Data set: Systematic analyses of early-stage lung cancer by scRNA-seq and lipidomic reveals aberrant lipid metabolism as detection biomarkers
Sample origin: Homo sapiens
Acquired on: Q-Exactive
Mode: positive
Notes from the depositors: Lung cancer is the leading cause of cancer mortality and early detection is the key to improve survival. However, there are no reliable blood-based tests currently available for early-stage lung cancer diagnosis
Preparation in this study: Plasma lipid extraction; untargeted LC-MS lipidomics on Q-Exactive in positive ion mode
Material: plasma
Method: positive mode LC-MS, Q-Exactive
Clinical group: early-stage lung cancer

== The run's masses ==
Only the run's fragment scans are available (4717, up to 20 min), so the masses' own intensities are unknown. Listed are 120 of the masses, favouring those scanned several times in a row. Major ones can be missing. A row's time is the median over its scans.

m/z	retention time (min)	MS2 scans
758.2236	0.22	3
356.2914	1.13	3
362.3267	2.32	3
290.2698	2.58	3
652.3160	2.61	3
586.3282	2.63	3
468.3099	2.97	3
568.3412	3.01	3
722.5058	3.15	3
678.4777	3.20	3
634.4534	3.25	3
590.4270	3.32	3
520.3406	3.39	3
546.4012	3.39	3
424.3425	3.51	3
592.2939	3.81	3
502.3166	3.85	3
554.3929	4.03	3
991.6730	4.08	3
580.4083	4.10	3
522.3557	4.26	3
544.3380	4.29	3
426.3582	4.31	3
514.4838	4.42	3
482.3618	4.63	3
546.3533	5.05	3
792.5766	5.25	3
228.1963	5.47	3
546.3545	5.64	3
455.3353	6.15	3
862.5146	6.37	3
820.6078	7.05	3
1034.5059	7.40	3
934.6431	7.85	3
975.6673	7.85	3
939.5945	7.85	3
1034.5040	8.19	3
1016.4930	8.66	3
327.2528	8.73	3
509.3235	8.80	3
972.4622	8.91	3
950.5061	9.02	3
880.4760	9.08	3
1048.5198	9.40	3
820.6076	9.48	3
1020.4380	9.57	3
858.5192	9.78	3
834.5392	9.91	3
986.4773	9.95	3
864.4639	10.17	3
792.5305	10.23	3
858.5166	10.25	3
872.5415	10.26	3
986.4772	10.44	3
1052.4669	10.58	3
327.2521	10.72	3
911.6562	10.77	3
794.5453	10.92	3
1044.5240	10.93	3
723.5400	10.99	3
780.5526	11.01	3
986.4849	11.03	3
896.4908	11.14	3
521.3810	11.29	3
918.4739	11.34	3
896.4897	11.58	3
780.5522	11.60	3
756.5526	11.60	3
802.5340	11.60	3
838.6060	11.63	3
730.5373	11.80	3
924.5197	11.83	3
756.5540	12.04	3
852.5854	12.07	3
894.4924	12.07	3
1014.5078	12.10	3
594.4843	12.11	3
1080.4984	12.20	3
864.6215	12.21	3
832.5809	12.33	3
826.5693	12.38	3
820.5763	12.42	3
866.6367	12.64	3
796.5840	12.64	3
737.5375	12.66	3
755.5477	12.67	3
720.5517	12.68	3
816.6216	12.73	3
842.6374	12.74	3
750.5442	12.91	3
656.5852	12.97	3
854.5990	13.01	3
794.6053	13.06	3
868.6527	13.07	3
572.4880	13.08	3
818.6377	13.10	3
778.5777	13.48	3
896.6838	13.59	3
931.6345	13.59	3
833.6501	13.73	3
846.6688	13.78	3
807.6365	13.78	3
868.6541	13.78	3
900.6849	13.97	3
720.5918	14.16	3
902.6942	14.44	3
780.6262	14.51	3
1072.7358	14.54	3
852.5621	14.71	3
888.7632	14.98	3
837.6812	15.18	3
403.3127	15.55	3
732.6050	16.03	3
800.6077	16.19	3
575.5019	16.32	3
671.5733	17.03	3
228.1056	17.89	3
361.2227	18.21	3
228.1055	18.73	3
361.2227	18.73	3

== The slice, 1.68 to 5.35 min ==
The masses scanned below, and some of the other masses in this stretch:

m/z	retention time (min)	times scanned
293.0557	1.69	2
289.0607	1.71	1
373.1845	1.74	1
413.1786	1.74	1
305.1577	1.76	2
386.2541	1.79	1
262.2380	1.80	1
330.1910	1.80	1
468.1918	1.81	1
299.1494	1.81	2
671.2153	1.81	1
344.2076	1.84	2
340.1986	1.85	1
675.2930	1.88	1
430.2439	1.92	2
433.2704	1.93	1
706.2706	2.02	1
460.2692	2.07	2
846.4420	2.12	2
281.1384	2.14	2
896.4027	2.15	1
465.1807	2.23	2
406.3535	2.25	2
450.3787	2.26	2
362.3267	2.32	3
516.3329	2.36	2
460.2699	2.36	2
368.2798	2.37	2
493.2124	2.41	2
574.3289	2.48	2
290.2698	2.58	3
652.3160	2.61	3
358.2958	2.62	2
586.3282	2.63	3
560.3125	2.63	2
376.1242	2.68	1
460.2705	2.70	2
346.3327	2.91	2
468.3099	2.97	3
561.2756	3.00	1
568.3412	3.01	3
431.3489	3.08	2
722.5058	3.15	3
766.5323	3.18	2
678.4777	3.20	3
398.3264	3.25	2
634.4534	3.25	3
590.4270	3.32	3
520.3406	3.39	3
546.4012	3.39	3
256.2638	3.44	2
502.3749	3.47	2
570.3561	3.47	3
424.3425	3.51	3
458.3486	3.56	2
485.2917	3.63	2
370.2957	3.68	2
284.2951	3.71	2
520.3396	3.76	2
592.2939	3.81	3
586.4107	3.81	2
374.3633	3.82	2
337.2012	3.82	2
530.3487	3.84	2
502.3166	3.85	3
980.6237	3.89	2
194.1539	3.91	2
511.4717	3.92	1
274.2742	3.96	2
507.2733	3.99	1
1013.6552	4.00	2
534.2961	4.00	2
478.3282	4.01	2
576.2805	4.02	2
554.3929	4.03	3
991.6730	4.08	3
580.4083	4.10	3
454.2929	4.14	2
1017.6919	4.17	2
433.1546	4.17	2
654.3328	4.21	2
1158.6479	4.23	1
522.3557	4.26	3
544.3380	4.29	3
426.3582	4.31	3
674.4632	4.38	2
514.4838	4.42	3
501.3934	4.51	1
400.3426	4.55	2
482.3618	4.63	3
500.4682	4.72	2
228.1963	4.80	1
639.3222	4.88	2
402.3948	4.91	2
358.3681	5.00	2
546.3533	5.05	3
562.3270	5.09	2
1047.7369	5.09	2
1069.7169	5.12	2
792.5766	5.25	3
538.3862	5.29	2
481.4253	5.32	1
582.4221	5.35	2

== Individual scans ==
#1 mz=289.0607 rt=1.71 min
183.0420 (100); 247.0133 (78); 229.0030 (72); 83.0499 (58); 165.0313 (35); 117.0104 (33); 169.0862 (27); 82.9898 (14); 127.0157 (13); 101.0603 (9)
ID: By mass alone: 83.0499 C5H7O+. Formula: undetermined. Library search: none.

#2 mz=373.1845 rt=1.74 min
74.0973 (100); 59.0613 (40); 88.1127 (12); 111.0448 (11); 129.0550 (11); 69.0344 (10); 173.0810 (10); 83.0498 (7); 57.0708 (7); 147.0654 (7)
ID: By mass alone: 88.1127 C5H14N+, 74.0973 C4H12N+, 69.0344 C4H5O+, 59.0613 C2H7N2+, 57.0708 C4H9+. Formula: undetermined. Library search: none.

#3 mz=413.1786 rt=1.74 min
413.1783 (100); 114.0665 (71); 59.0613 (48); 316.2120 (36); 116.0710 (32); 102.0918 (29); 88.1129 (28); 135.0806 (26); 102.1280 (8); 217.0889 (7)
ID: Ion formula C18H30NaO9+; adduct and structure open. Another ion of the same compound would help confirm this.

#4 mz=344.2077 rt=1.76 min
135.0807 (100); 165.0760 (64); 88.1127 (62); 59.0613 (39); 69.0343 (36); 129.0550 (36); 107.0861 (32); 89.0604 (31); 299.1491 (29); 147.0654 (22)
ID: Ranked ion formulas (unconfirmed): C17H30NO6+ 0.70. Under C17H30NO6+: fragments: 299.1491 C15H23O6+, 165.0760 C6H13O5+, 147.0654 C6H11O4+, 135.0807 C9H11O+, 129.0550 C6H9O3+, 107.0861 C8H11+, 89.0604 C4H9O2+, 69.0343 C4H5O+. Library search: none.

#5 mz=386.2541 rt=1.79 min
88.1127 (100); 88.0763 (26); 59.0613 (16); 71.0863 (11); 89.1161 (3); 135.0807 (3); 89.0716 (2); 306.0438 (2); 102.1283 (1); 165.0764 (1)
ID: By mass alone: 88.1127 C5H14N+, 88.0763 C4H10NO+, 71.0863 C5H11+, 59.0613 C2H7N2+. Formula: undetermined. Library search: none.

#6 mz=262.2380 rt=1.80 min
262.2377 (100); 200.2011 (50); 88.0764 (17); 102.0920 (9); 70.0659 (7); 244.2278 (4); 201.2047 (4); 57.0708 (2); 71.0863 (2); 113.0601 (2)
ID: [M+H]+ of C14H31NO3; best candidate, uncertain: 2-[2-(2-hydroxyethoxy)ethyl-octylamino]ethanol, CCCCCCCCN(CCO)CCOCCO. (p = 0.70).
Candidates for C14H31NO3 [M+H]+, with the chance of each: 2-[2-(2-hydroxyethoxy)ethyl-octylamino]ethanol, CCCCCCCCN(CCO)CCOCCO, p=70%; none of these, p=30%
Peak assignments: m/z 262.2377 C14H32NO3+ precursor; m/z 244.2278 C14H30NO2+ (loss of H2O); m/z 200.2011 C12H26NO+ (loss of C2H6O2); m/z 102.0920 C5H12NO+ (loss of C9H20O2); m/z 88.0764 C4H10NO+ (loss of C10H22O2); m/z 71.0863 C5H11+ (loss of C9H21NO3); m/z 70.0659 C4H8N+; m/z 57.0708 C4H9+

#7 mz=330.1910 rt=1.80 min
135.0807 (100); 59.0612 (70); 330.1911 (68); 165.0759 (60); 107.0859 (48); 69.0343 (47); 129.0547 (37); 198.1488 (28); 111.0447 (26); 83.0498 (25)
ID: Best ion formula, uncertain: C16H28NO6+. (p = 0.50).
Peak assignments: m/z 330.1911 C16H28NO6+ precursor; m/z 198.1488 C11H20NO2+ (loss of C5H8O4); m/z 165.0759 C6H13O5+ (loss of C10H15NO); m/z 135.0807 C9H11O+ (loss of C7H17NO5); m/z 129.0547 C6H9O3+; m/z 111.0447 C6H7O2+; m/z 107.0859 C8H11+; m/z 83.0498 C5H7O+; m/z 69.0343 C4H5O+

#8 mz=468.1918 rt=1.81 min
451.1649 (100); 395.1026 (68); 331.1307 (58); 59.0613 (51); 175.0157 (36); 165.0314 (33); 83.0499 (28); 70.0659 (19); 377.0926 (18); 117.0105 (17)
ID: By mass alone: 70.0659 C4H8N+, 59.0613 C2H7N2+. Ranked ion formulas (unconfirmed): C20H30N5O6S+ 0.22; C21H31N3O7P+ 0.15. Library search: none.

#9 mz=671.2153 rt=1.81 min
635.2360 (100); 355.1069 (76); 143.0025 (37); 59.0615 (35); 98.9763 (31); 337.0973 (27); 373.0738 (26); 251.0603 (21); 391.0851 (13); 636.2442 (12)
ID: By mass alone: 59.0615 C2H7N2+. Formula: undetermined. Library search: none.

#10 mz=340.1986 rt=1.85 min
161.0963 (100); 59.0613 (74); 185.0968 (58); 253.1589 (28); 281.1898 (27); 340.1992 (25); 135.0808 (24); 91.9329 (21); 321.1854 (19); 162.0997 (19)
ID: By mass alone: 59.0613 C2H7N2+. Ranked ion formulas (unconfirmed): C15H26N5O4+ 0.10. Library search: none.

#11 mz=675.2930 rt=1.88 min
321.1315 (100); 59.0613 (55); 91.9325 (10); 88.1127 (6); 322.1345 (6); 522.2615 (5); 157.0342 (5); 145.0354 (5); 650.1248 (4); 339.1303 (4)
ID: By mass alone: 88.1127 C5H14N+, 59.0613 C2H7N2+. Ranked ion formulas (unconfirmed): C25H47N4O17+ 0.10. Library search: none.

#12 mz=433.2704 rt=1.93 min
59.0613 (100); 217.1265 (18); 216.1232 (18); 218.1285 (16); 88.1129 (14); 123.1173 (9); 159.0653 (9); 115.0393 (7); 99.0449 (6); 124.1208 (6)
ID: By mass alone: 123.1173 C9H15+, 115.0393 C5H7O3+, 99.0449 C5H7O2+, 88.1129 C5H14N+, 59.0613 C2H7N2+. Formula: undetermined. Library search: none.

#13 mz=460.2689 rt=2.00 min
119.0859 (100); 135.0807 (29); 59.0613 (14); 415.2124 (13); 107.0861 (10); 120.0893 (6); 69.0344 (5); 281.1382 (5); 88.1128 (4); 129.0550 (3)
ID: Mass differences fit C2H7N to 415.2124. By mass alone: 119.0859 C9H11+, 107.0861 C8H11+, 59.0613 C2H7N2+. Formula: undetermined. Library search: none.

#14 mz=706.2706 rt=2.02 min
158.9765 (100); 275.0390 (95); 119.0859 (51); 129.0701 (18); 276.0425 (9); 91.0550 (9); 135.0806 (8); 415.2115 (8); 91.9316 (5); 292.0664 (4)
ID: By mass alone: 129.0701 C10H9+, 119.0859 C9H11+, 91.0550 C7H7+. Formula: undetermined. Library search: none.

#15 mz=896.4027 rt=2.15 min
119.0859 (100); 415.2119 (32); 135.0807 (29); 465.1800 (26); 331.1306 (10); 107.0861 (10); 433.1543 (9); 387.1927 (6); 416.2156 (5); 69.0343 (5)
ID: By mass alone: 119.0859 C9H11+, 107.0861 C8H11+. Formula: undetermined. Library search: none.

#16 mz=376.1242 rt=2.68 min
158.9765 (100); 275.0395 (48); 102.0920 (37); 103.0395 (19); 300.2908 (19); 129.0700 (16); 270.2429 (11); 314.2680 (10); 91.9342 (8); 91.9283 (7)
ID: By mass alone: 129.0700 C10H9+, 103.0395 C4H7O3+. Formula: undetermined. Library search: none.

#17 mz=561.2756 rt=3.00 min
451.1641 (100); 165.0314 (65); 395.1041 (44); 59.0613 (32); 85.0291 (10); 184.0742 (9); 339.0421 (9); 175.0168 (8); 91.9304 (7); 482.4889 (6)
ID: By mass alone: 85.0291 C4H5O2+, 59.0613 C2H7N2+. Formula: undetermined. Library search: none.

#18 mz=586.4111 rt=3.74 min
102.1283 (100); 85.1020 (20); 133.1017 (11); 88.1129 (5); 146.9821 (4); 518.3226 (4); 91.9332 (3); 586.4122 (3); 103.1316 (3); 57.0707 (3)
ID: By mass alone: 133.1017 C10H13+, 102.1283 C6H16N+, 88.1129 C5H14N+, 85.1020 C6H13+. Formula: undetermined. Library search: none.

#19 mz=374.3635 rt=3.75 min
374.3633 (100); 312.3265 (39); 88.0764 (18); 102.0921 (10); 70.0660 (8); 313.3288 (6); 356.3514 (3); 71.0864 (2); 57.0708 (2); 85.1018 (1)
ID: Tentatively 2-[hexadecyl-[2-(2-hydroxyethoxy)ethyl]amino]ethanol, CCCCCCCCCCCCCCCCN(CCO)CCOCCO or a related isomer (C22H47NO3, [M+H]+). (p = 0.62).
Peak assignments: m/z 374.3633 C22H48NO3+ precursor; m/z 312.3265 C20H42NO+ (loss of C2H6O2); m/z 102.0921 C5H12NO+; m/z 88.0764 C4H10NO+; m/z 71.0864 C5H11+; m/z 70.0660 C4H8N+; m/z 57.0708 C4H9+

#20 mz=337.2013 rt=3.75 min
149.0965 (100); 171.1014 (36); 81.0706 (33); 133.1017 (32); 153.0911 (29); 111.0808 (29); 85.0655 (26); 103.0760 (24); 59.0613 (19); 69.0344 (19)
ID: Ion C19H29O5+, likely [M+H]+ of C19H28O5; structure open. (p = 0.90).
Peak assignments: m/z 171.1014 C9H15O3+ (loss of C10H14O2); m/z 153.0911 C9H13O2+ (loss of C10H16O3); m/z 149.0965 C10H13O+ (loss of C9H16O4); m/z 133.1017 C10H13+; m/z 111.0808 C7H11O+; m/z 103.0760 C5H11O2+; m/z 85.0655 C5H9O+; m/z 81.0706 C6H9+; m/z 69.0344 C4H5O+

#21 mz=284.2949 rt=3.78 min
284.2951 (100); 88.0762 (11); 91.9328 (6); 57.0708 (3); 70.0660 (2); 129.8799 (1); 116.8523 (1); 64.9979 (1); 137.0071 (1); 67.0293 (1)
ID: Ion C18H38NO+, likely [M+H]+ of C18H37NO; structure open.

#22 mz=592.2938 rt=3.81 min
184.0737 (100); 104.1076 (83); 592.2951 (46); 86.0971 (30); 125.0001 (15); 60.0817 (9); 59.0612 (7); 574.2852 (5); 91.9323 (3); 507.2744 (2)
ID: By mass alone: 104.1076 C5H14NO+, 86.0971 C5H12N+, 60.0817 C3H10N+, 59.0612 C2H7N2+. Formula: undetermined. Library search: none.

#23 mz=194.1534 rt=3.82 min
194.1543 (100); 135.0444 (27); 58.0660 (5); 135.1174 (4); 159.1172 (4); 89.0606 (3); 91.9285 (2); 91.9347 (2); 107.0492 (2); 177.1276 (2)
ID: Ion C12H20NO+, likely [M+H]+ of C12H19NO; structure open.

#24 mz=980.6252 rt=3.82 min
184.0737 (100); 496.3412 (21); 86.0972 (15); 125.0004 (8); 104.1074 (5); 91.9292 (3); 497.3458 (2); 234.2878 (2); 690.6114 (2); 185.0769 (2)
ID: By mass alone: 104.1074 C5H14NO+, 86.0972 C5H12N+. Formula: undetermined. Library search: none.

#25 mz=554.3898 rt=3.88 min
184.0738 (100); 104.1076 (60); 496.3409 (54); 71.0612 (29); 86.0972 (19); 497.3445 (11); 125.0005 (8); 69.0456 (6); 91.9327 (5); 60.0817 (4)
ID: Ion C26H57N3O7P+, likely [M+NH4]+ of C26H53N2O7P; structure open. (p = 0.71).
Peak assignments: m/z 496.3409 C24H51NO7P+ (loss of C2H6N2); m/z 125.0005 C2H6O4P+; m/z 104.1076 C5H14NO+; m/z 86.0972 C5H12N+; m/z 71.0612 C3H7N2+; m/z 69.0456 C3H5N2+; m/z 60.0817 C3H10N+

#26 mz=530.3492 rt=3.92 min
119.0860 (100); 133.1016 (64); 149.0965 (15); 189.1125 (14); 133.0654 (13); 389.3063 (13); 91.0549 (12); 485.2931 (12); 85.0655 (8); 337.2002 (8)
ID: Ion C31H48NO6+, likely [M+NH4]+ of C31H44O6; structure open. (p = 0.80). Likely class: Benzene and substituted derivatives. This scan alone may not settle the call.
Peak assignments: m/z 485.2931 C29H41O6+ (loss of C2H7N); m/z 389.3063 C25H41O3+ (loss of C6H7NO3); m/z 189.1125 C9H17O4+; m/z 149.0965 C10H13O+; m/z 133.1016 C10H13+; m/z 133.0654 C9H9O+; m/z 119.0860 C9H11+; m/z 91.0549 C7H7+; m/z 85.0655 C5H9O+

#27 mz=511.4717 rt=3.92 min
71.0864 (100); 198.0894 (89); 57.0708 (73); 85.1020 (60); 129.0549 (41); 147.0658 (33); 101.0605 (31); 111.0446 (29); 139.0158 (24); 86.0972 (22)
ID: By mass alone: 86.0972 C5H12N+, 85.1020 C6H13+, 71.0864 C5H11+, 57.0708 C4H9+. Formula: undetermined. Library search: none.

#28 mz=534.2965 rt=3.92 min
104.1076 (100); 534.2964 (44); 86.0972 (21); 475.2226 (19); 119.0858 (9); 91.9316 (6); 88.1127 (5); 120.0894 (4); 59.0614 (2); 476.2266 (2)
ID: Likely the lipid LPC 16:0 (C24H50NO7P, [M+K]+). (p = 0.83).
Peak assignments: m/z 534.2964 C24H50KNO7P+ precursor; m/z 475.2226 C21H41KO7P+ (loss of C3H9N); m/z 119.0858 C9H11+; m/z 104.1076 C5H14NO+; m/z 88.1127 C5H14N+; m/z 86.0972 C5H12N+

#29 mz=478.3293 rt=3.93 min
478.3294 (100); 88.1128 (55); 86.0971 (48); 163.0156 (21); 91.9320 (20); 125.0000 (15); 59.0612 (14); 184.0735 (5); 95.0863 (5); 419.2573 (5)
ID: Likely the lipid LPC 16:0 (C24H50NO7P, [M+H-H2O]+). (p = 0.88).
Peak assignments: m/z 478.3294 C24H49NO6P+ precursor; m/z 419.2573 C21H40O6P+ (loss of C3H9N); m/z 184.0735 C5H15NO4P+; m/z 163.0156 C5H8O4P+; m/z 125.0000 C2H6O4P+; m/z 95.0863 C7H11+; m/z 88.1128 C5H14N+; m/z 86.0971 C5H12N+

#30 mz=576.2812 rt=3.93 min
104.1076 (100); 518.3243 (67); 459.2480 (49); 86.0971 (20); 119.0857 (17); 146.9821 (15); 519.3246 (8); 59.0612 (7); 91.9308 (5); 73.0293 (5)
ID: By mass alone: 119.0857 C9H11+, 104.1076 C5H14NO+, 86.0971 C5H12N+, 59.0612 C2H7N2+. Formula: undetermined. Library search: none.

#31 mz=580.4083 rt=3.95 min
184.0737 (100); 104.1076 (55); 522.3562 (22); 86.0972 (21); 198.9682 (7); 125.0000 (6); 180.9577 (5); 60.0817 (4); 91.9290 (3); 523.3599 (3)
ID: Best ion formula, uncertain: C28H59N3O7P+. (p = 0.74).
Peak assignments: m/z 522.3562 C26H53NO7P+ (loss of C2H6N2); m/z 125.0000 C2H6O4P+; m/z 104.1076 C5H14NO+; m/z 86.0972 C5H12N+

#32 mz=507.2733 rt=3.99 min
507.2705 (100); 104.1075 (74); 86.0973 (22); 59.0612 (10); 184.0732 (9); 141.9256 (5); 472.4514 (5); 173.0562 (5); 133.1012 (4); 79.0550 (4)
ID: By mass alone: 173.0562 C6H9N2O4+, 133.1012 C10H13+, 104.1075 C5H14NO+, 86.0973 C5H12N+, 79.0550 C6H7+, 59.0612 C2H7N2+. Formula: undetermined. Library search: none.

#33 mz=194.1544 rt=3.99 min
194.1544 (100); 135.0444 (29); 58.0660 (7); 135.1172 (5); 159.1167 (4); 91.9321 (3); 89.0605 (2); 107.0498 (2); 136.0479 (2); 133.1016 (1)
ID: Ion C12H20NO+, likely [M+H]+ of C12H19NO; structure open.

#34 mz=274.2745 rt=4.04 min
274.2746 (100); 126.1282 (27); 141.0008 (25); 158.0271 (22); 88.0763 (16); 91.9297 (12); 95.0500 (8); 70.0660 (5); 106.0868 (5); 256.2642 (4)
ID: Ion formula C16H36NO2+; adduct and structure open.

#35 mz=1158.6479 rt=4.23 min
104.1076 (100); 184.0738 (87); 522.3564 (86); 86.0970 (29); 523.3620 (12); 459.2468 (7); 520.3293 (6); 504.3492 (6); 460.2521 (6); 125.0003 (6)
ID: By mass alone: 104.1076 C5H14NO+, 86.0970 C5H12N+. Formula: undetermined. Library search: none.

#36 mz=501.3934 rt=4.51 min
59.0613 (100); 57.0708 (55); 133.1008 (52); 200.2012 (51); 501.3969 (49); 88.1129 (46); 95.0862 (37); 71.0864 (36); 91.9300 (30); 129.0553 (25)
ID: Best ion formula, uncertain: C32H53O4+. This scan alone may not settle the call.

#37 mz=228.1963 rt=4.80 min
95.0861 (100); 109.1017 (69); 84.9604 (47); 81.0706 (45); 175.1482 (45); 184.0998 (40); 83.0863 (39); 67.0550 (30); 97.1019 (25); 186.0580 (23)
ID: Ion C13H26NO2+, likely [M+H]+ of C13H25NO2; structure open. (p = 0.82).
Peak assignments: m/z 175.1482 C13H19+ (loss of 2 H2O + NH3); m/z 109.1017 C8H13+ (loss of C5H13NO2); m/z 97.1019 C7H13+ (loss of C6H13NO2); m/z 95.0861 C7H11+ (loss of C6H15NO2); m/z 83.0863 C6H11+ (loss of C7H15NO2); m/z 81.0706 C6H9+ (loss of C7H17NO2); m/z 67.0550 C5H7+ (loss of C8H19NO2)

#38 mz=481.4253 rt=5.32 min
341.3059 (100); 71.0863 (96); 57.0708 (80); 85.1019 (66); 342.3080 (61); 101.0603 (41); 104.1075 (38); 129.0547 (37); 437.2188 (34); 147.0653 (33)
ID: By mass alone: 104.1075 C5H14NO+, 85.1019 C6H13+, 71.0863 C5H11+, 57.0708 C4H9+. Formula: undetermined. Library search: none.

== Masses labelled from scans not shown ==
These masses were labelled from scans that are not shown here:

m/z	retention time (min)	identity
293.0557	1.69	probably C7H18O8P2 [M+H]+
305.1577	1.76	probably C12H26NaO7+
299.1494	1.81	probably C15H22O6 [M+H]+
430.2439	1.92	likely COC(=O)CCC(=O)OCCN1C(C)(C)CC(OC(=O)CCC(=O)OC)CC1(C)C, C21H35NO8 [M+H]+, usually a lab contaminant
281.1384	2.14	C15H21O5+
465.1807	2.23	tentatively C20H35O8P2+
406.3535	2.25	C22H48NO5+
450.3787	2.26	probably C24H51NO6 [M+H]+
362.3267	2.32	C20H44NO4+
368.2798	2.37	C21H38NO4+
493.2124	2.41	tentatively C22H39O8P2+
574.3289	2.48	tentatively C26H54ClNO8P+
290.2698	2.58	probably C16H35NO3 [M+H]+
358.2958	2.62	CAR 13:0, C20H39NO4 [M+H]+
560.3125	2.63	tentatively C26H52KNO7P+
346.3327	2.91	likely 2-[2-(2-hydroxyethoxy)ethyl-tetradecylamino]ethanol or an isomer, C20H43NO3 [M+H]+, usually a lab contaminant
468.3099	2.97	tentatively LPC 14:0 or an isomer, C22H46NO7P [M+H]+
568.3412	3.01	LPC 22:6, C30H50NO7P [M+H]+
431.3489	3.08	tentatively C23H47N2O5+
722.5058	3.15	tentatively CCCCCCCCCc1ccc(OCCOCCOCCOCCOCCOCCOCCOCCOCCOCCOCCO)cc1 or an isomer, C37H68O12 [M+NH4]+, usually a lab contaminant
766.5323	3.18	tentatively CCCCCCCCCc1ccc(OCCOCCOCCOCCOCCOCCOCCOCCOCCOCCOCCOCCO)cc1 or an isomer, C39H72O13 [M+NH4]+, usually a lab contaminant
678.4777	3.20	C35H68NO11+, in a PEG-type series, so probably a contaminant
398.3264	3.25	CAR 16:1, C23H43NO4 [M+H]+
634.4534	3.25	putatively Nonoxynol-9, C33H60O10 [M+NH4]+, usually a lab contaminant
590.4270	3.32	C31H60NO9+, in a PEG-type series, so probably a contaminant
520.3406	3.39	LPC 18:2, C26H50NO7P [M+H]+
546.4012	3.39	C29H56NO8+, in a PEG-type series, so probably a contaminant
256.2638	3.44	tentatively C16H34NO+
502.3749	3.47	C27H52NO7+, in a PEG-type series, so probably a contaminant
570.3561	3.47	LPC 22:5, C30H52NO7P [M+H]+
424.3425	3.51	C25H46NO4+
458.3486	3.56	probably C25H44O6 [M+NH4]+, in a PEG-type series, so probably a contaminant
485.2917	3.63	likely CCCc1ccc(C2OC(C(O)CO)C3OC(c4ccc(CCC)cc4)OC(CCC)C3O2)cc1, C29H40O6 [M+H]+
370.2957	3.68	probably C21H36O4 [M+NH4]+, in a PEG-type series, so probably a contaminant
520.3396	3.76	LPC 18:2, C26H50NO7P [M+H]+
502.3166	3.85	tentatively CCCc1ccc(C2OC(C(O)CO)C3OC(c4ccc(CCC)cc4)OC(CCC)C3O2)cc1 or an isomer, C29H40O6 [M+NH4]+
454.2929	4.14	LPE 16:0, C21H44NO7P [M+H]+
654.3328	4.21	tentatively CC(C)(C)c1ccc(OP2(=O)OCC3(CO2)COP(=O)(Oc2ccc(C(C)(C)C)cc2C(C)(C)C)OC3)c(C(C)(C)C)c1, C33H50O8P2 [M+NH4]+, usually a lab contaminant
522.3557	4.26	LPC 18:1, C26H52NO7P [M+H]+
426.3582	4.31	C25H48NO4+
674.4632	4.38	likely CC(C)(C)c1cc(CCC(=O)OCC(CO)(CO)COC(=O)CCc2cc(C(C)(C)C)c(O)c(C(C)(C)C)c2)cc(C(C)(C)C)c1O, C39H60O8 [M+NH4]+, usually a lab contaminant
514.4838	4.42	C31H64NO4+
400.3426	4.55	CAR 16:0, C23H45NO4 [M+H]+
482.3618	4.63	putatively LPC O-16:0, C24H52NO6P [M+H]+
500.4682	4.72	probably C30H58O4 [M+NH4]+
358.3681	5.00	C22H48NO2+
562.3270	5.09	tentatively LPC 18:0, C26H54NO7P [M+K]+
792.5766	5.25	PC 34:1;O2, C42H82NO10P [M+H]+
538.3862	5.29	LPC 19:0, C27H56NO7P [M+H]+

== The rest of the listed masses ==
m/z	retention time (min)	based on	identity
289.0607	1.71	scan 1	unknown
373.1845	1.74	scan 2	unknown
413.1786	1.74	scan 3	probably C18H30NaO9+
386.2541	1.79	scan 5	unknown
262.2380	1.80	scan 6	tentatively 2-[2-(2-hydroxyethoxy)ethyl-octylamino]ethanol, C14H31NO3 [M+H]+, usually a lab contaminant
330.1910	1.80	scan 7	tentatively C16H28NO6+
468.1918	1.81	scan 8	unknown
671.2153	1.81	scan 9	unknown
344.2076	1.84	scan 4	unknown
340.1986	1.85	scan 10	unknown
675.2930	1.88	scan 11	unknown
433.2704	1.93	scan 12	unknown
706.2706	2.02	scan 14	unknown
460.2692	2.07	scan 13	unknown
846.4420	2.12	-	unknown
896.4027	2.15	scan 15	unknown
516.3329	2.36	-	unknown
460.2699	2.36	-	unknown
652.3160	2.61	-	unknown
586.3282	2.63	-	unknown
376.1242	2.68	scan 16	unknown
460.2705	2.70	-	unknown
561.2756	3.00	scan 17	unknown
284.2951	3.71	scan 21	probably C18H37NO [M+H]+
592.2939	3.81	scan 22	unknown
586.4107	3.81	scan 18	unknown
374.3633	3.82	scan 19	tentatively 2-[hexadecyl-[2-(2-hydroxyethoxy)ethyl]amino]ethanol or an isomer, C22H47NO3 [M+H]+, usually a lab contaminant
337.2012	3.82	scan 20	probably C19H28O5 [M+H]+
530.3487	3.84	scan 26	probably C31H44O6 [M+NH4]+
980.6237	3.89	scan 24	unknown
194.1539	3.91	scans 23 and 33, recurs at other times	probably C12H19NO [M+H]+ (perhaps background, or a peak's tail)
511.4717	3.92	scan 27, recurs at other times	unknown (perhaps background, or a peak's tail)
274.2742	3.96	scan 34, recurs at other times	probably C16H36NO2+ (perhaps background, or a peak's tail)
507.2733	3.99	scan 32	unknown
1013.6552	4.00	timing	probably [2M+Na]+ of the molecule that gives 534.2961 (likely LPC 16:0)
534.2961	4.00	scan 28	likely LPC 16:0, C24H50NO7P [M+K]+
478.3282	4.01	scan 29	likely LPC 16:0, C24H50NO7P [M+H-H2O]+
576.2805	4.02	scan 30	unknown
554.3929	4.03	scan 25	probably C26H53N2O7P [M+NH4]+
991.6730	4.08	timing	probably [2M+H]+ of the molecule that gives 534.2961 (likely LPC 16:0)
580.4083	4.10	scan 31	tentatively C28H59N3O7P+
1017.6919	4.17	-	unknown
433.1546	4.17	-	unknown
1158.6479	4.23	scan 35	unknown
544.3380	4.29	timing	probably [M+Na]+ of the molecule that gives 522.3557 (LPC 18:1)
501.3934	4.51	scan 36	tentatively C32H53O4+
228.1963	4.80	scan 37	probably C13H25NO2 [M+H]+
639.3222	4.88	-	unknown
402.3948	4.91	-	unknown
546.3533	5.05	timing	probably [M+Na]+ of the molecule that gives 562.3270 (tentatively LPC 18:0)
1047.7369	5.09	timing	probably [2M+H]+ of the molecule that gives 562.3270 (tentatively LPC 18:0)
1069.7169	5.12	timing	probably [2M+Na]+ of the molecule that gives 562.3270 (tentatively LPC 18:0)
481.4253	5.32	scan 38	unknown
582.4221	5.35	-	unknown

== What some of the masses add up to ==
- At 4.00 min, 3 masses probably come from one molecule, likely LPC 16:0 (C24H50NO7P): 534.2961 [M+K]+, 991.6730 [2M+H]+ and 1013.6552 [2M+Na]+.
- At 4.26 min, 2 masses probably come from one molecule, LPC 18:1 (C26H52NO7P): 522.3557 [M+H]+ and 544.3380 [M+Na]+.
- At 5.09 min, 4 masses probably come from one molecule, tentatively LPC 18:0 (C26H54NO7P): 562.3270 [M+K]+, 546.3533 [M+Na]+, 1047.7369 [2M+H]+ and 1069.7169 [2M+Na]+.